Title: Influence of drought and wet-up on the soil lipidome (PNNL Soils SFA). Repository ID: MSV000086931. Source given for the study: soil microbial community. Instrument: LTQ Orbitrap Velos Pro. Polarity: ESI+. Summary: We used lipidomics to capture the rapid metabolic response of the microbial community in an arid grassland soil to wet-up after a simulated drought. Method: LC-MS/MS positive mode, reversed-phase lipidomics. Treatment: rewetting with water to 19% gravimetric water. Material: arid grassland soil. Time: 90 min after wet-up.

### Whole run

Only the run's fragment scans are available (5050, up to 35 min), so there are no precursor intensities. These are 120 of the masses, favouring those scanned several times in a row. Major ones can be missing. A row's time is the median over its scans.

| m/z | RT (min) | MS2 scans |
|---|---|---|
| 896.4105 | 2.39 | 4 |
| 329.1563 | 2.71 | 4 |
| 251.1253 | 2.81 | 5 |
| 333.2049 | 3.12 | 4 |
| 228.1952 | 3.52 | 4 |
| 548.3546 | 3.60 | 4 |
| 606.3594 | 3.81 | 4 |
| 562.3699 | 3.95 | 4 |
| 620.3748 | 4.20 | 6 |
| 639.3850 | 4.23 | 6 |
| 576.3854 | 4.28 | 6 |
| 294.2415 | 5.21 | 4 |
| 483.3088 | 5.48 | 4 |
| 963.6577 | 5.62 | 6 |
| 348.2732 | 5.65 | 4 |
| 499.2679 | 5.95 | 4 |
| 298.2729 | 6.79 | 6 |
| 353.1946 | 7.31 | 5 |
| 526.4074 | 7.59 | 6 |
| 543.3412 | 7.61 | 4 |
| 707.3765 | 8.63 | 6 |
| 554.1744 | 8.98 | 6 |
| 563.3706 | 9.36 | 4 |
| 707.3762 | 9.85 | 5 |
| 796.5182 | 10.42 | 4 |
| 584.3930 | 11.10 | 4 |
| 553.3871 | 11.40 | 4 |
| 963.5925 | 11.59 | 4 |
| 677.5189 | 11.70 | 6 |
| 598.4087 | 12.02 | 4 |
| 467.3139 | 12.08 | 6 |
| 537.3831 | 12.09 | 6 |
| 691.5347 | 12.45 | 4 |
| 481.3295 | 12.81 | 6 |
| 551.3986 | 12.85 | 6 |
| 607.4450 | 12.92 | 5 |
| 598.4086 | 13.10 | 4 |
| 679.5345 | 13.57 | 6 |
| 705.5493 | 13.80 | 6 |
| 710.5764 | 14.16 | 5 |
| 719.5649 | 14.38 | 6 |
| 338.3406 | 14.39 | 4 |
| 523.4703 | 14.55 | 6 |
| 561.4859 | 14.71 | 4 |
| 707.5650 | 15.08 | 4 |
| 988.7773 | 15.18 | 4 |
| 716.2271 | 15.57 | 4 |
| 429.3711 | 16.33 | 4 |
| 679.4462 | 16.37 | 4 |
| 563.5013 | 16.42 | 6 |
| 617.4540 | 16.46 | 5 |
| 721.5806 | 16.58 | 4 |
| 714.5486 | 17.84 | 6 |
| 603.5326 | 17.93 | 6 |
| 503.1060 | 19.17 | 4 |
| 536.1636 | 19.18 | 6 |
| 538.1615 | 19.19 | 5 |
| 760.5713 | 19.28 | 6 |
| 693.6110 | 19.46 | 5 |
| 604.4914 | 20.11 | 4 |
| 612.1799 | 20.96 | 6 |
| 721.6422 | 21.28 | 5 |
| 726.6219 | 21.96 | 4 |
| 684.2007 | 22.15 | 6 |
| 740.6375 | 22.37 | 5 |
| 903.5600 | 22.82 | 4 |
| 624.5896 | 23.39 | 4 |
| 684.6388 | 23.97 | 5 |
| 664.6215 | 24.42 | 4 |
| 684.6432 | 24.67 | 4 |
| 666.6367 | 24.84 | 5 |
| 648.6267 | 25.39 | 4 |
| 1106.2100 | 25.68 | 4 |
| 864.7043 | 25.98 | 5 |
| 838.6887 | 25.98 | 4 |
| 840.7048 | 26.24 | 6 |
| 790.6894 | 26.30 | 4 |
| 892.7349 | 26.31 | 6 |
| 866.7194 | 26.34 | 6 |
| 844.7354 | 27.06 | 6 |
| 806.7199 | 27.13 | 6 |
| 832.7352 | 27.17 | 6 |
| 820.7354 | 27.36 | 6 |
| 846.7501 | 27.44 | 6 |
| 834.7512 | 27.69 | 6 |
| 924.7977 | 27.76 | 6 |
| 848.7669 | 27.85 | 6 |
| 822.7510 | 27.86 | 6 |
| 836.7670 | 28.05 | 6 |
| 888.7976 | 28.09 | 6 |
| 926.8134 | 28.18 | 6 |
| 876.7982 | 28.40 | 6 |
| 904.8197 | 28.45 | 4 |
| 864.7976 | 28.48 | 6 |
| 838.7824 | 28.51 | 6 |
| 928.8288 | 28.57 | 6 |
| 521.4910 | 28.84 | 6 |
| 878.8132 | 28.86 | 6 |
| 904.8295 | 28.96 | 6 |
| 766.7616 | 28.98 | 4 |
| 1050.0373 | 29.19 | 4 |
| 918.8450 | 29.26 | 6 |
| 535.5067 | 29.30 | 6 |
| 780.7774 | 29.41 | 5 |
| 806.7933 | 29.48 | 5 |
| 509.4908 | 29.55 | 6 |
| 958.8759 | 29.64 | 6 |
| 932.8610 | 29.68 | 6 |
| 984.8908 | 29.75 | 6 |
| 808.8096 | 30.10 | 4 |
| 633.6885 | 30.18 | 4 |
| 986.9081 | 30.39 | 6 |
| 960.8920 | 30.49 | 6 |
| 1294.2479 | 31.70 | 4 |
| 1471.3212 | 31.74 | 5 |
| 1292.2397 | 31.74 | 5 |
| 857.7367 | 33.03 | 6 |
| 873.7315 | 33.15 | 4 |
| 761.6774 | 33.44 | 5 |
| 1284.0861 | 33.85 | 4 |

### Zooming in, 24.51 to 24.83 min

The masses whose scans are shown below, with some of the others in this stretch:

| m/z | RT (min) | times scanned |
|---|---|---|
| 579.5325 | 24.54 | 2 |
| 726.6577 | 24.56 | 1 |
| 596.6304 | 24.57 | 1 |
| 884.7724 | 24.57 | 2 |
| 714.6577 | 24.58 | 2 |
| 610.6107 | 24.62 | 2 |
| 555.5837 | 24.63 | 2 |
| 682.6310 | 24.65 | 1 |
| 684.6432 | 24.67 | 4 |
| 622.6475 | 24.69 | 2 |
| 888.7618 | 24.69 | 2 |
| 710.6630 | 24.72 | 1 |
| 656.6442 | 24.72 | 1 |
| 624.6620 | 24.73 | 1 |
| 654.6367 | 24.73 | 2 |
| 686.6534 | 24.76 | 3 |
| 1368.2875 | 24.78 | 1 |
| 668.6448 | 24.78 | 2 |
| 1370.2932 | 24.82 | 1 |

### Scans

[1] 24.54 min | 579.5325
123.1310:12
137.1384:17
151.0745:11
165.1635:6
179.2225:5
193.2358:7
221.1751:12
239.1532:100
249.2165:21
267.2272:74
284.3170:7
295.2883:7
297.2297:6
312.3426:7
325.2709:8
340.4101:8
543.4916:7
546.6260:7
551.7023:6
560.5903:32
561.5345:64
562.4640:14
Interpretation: Best ion formula, uncertain: C37H71O4+.

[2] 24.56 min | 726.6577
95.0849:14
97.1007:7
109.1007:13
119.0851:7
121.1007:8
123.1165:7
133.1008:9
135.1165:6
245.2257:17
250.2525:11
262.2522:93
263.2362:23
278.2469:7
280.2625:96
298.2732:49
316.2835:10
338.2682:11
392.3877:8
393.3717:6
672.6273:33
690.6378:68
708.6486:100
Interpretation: A weak lead: Cer 44:1;O5, C44H87NO6, [M+H]+. Confidence 0.69.
Assigned peaks:
  m/z 708.6486 C44H86NO5+ (loss of H2O)
  m/z 690.6378 C44H84NO4+ (loss of 2 H2O)
  m/z 672.6273 C44H82NO3+ (loss of 3 H2O)
  m/z 393.3717 C26H49O2+
  m/z 392.3877 C26H50NO+
  m/z 338.2682 C20H36NO3+
  m/z 316.2835 C18H38NO3+
  m/z 298.2732 C18H36NO2+
  m/z 280.2625 C18H34NO+
  m/z 278.2469 C18H32NO+
  m/z 263.2362 C18H31O+
  m/z 262.2522 C18H32N+
  m/z 250.2525 C17H32N+
  m/z 245.2257 C18H29+
  m/z 135.1165 C10H15+
  m/z 133.1008 C10H13+
  m/z 123.1165 C9H15+
  m/z 121.1007 C9H13+
  m/z 119.0851 C9H11+
  m/z 109.1007 C8H13+
  m/z 97.1007 C7H13+
  m/z 95.0849 C7H11+

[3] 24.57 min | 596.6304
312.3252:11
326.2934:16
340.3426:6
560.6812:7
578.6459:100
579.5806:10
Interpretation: Reads as inorganic or metal-containing ion. This scan alone may not settle the call. Confidence 0.78.

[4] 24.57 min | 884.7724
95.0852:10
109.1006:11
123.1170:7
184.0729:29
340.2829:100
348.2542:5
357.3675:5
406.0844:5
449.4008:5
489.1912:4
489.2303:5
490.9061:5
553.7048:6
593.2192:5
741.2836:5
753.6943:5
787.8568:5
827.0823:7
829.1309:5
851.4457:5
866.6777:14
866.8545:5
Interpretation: By mass alone: 123.1170 C9H15+, 109.1006 C8H13+, 95.0852 C7H11+. Formula: undetermined. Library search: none.

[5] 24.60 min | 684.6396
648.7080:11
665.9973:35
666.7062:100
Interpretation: Best ion formula, uncertain: C42H84NO5+. The selected precursor is its M+2 isotope peak.

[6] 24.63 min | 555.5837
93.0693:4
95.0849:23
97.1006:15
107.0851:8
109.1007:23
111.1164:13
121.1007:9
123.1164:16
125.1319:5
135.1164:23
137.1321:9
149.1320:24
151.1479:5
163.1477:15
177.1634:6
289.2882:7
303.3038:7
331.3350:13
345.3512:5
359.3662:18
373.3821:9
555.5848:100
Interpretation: The ion is C40H75+. Confidence 0.93.
Assigned peaks:
  m/z 555.5848 C40H75+ precursor
  m/z 373.3821 C27H49+ (loss of C13H26)
  m/z 359.3662 C26H47+ (loss of C14H28)
  m/z 345.3512 C25H45+
  m/z 331.3350 C24H43+
  m/z 303.3038 C22H39+
  m/z 289.2882 C21H37+
  m/z 177.1634 C13H21+
  m/z 163.1477 C12H19+
  m/z 151.1479 C11H19+
  m/z 149.1320 C11H17+
  m/z 137.1321 C10H17+
  m/z 135.1164 C10H15+
  m/z 125.1319 C9H17+
  m/z 123.1164 C9H15+
  m/z 121.1007 C9H13+
  m/z 111.1164 C8H15+
  m/z 109.1007 C8H13+
  m/z 107.0851 C8H11+
  m/z 97.1006 C7H13+
  m/z 95.0849 C7H11+
  m/z 93.0693 C7H9+

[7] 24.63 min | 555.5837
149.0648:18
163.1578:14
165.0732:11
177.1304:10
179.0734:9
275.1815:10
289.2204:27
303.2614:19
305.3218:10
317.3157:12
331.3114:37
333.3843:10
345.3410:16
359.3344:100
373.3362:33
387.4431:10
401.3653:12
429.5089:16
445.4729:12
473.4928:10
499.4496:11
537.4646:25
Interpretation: The ion is C40H75+. This scan alone may not settle the call. Much of the strong signal is not assigned to this ion.

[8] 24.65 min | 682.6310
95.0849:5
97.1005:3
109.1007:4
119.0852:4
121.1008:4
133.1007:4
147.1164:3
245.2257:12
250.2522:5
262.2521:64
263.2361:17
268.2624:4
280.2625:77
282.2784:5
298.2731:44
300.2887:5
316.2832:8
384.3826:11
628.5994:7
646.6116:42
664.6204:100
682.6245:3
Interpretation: Likely formula C42H83NO5 ([M+H]+, ion C42H84NO5+). Confidence 0.99. Likely class: Sphingolipids.
Assigned peaks:
  m/z 682.6245 C42H84NO5+ precursor
  m/z 664.6204 C42H82NO4+ (loss of H2O)
  m/z 646.6116 C42H80NO3+ (loss of 2 H2O)
  m/z 628.5994 C42H78NO2+ (loss of 3 H2O)
  m/z 384.3826 C24H50NO2+
  m/z 316.2832 C18H38NO3+
  m/z 300.2887 C18H38NO2+
  m/z 298.2731 C18H36NO2+
  m/z 282.2784 C18H36NO+
  m/z 280.2625 C18H34NO+
  m/z 263.2361 C18H31O+
  m/z 262.2521 C18H32N+
  m/z 250.2522 C17H32N+
  m/z 245.2257 C18H29+
  m/z 133.1007 C10H13+
  m/z 121.1008 C9H13+
  m/z 95.0849 C7H11+

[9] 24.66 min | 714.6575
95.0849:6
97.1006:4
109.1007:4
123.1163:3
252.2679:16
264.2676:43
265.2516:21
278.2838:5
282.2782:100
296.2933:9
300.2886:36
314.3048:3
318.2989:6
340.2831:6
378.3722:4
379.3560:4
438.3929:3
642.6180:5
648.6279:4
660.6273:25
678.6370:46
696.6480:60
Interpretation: A weak lead: Cer 43:0;O5, C43H87NO6, [M+H]+. Confidence 0.59.
Assigned peaks:
  m/z 696.6480 C43H86NO5+ (loss of H2O)
  m/z 678.6370 C43H84NO4+ (loss of 2 H2O)
  m/z 660.6273 C43H82NO3+ (loss of 3 H2O)
  m/z 642.6180 C43H80NO2+
  m/z 378.3722 C25H48NO+
  m/z 340.2831 C20H38NO3+
  m/z 318.2989 C18H40NO3+
  m/z 300.2886 C18H38NO2+
  m/z 296.2933 C19H38NO+
  m/z 282.2782 C18H36NO+
  m/z 278.2838 C19H36N+
  m/z 265.2516 C18H33O+
  m/z 264.2676 C18H34N+
  m/z 252.2679 C17H34N+
  m/z 109.1007 C8H13+
  m/z 97.1006 C7H13+
  m/z 95.0849 C7H11+

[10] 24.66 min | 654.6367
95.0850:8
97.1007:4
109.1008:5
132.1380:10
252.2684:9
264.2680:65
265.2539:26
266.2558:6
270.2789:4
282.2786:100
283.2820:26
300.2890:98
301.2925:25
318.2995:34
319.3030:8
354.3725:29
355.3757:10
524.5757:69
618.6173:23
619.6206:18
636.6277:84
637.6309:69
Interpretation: Likely the lipid Cer 41:0;O3 (C41H83NO4, [M+H]+). Confidence 0.74.
Assigned peaks:
  m/z 636.6277 C41H82NO3+ (loss of H2O)
  m/z 618.6173 C41H80NO2+ (loss of 2 H2O)
  m/z 524.5757 C35H74NO+ (loss of C6H10O3)
  m/z 354.3725 C23H48NO+
  m/z 318.2995 C18H40NO3+
  m/z 300.2890 C18H38NO2+
  m/z 282.2786 C18H36NO+
  m/z 270.2789 C17H36NO+
  m/z 264.2680 C18H34N+
  m/z 252.2684 C17H34N+
  m/z 132.1380 C7H18NO+
  m/z 109.1008 C8H13+
  m/z 97.1007 C7H13+
  m/z 95.0850 C7H11+

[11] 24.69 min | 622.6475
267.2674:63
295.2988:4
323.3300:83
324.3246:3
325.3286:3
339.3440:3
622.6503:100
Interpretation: Best ion formula, uncertain: C41H84NO2+. Confidence 0.86.
Assigned peaks:
  m/z 622.6503 C41H84NO2+ precursor
  m/z 323.3300 C22H43O+
  m/z 295.2988 C20H39O+
  m/z 267.2674 C18H35O+

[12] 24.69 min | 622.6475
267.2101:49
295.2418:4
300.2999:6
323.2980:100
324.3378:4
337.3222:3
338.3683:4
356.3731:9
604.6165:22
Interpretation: Best ion formula, uncertain: C41H84NO2+. This scan alone may not settle the call.

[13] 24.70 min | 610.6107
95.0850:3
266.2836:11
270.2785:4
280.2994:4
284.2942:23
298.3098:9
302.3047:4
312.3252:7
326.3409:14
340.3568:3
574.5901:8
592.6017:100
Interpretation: Likely formula C39H79NO3 ([M+H]+, ion C39H80NO3+). Confidence 0.98. Likely class: Sphingolipids.
Assigned peaks:
  m/z 592.6017 C39H78NO2+ (loss of H2O)
  m/z 574.5901 C39H76NO+ (loss of 2 H2O)
  m/z 326.3409 C21H44NO+
  m/z 312.3252 C20H42NO+
  m/z 298.3098 C19H40NO+
  m/z 284.2942 C18H38NO+
  m/z 270.2785 C17H36NO+
  m/z 266.2836 C18H36N+

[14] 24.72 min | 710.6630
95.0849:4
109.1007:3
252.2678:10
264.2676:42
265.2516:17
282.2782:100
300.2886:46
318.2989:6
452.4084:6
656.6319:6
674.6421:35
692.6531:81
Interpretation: A weak lead: Cer 44:1;O4, C44H87NO5, [M+H]+. Confidence 0.58.
Assigned peaks:
  m/z 692.6531 C44H86NO4+ (loss of H2O)
  m/z 674.6421 C44H84NO3+ (loss of 2 H2O)
  m/z 656.6319 C44H82NO2+ (loss of 3 H2O)
  m/z 452.4084 C28H54NO3+
  m/z 318.2989 C18H40NO3+
  m/z 300.2886 C18H38NO2+
  m/z 282.2782 C18H36NO+
  m/z 265.2516 C18H33O+
  m/z 264.2676 C18H34N+
  m/z 252.2678 C17H34N+

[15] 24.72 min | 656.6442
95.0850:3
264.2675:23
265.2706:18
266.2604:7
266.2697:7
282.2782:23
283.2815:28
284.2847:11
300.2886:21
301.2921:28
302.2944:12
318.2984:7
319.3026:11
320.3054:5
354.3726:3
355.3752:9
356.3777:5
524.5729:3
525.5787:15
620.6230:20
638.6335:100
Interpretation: Neutral losses: H2O to 638.6335, 2 H2O to 620.6230. Candidate ion formulas, none certain: C41H87NO2P+, score 0.08. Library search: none.

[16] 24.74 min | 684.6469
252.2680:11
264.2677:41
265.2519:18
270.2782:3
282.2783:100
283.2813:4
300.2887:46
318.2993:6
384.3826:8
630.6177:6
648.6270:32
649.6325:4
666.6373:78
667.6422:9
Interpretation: A weak lead: Cer 42:0;O4, C42H85NO5, [M+H]+. Confidence 0.53.
Assigned peaks:
  m/z 666.6373 C42H84NO4+ (loss of H2O)
  m/z 648.6270 C42H82NO3+ (loss of 2 H2O)
  m/z 630.6177 C42H80NO2+ (loss of 3 H2O)
  m/z 384.3826 C24H50NO2+
  m/z 318.2993 C18H40NO3+
  m/z 300.2887 C18H38NO2+
  m/z 282.2783 C18H36NO+
  m/z 265.2519 C18H33O+
  m/z 264.2677 C18H34N+
  m/z 252.2680 C17H34N+

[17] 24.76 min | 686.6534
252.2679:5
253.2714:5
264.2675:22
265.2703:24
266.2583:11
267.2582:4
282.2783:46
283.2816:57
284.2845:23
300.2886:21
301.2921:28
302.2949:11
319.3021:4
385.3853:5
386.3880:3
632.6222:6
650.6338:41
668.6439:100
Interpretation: Best ion formula, uncertain: C42H86NO5+. The selected precursor is its M+2 isotope peak.

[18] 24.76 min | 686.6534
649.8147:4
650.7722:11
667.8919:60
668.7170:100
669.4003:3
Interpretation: Best ion formula, uncertain: C42H86NO5+. The selected precursor is its M+2 isotope peak.

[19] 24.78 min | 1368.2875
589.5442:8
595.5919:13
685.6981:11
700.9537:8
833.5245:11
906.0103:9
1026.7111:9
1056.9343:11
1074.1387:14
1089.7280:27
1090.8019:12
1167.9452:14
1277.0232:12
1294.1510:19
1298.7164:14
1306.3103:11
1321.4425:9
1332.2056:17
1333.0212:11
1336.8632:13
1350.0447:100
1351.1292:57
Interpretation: Best ion formula, uncertain: C84H171N2O10+. This ion alone may not settle the call. Much of the strong signal is not assigned to this ion.

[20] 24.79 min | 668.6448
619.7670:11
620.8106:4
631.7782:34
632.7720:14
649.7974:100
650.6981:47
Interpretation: Best ion formula, uncertain: C42H84NO4+. The selected precursor is its M+2 isotope peak.

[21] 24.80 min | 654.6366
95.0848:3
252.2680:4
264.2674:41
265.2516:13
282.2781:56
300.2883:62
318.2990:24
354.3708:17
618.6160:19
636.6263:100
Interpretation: Likely the lipid Cer 41:0;O3 (C41H83NO4, [M+H]+). Confidence 0.78.
Assigned peaks:
  m/z 636.6263 C41H82NO3+ (loss of H2O)
  m/z 618.6160 C41H80NO2+ (loss of 2 H2O)
  m/z 354.3708 C23H48NO+
  m/z 318.2990 C18H40NO3+
  m/z 300.2883 C18H38NO2+
  m/z 282.2781 C18H36NO+
  m/z 265.2516 C18H33O+
  m/z 264.2674 C18H34N+
  m/z 252.2680 C17H34N+

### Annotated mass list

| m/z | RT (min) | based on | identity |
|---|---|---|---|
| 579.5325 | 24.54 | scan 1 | tentatively C37H71O4+ |
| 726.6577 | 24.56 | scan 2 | tentatively Cer 44:1;O5, C44H87NO6 [M+H]+ |
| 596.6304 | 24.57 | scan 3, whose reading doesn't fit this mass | unknown |
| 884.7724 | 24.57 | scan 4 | unknown |
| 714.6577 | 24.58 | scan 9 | tentatively Cer 43:0;O5, C43H87NO6 [M+H]+ |
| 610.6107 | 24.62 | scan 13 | probably C39H79NO3 [M+H]+ |
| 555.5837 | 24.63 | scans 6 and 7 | C40H75+ |
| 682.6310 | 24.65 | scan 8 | probably C42H83NO5 [M+H]+ |
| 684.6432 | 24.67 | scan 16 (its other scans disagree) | tentatively Cer 42:0;O4, C42H85NO5 [M+H]+ |
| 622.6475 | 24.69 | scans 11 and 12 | tentatively C41H84NO2+ |
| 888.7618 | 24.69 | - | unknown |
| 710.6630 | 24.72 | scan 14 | tentatively Cer 44:1;O4, C44H87NO5 [M+H]+ |
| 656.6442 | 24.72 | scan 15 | unknown |
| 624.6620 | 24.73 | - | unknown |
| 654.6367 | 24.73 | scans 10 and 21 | likely Cer 41:0;O3, C41H83NO4 [M+H]+ |
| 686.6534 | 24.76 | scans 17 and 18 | perhaps an isotope peak of C42H86NO5+ |
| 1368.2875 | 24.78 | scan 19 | tentatively C84H171N2O10+ (the spectrum may be mixed) |
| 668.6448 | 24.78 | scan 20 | perhaps an isotope peak of C42H84NO4+ |
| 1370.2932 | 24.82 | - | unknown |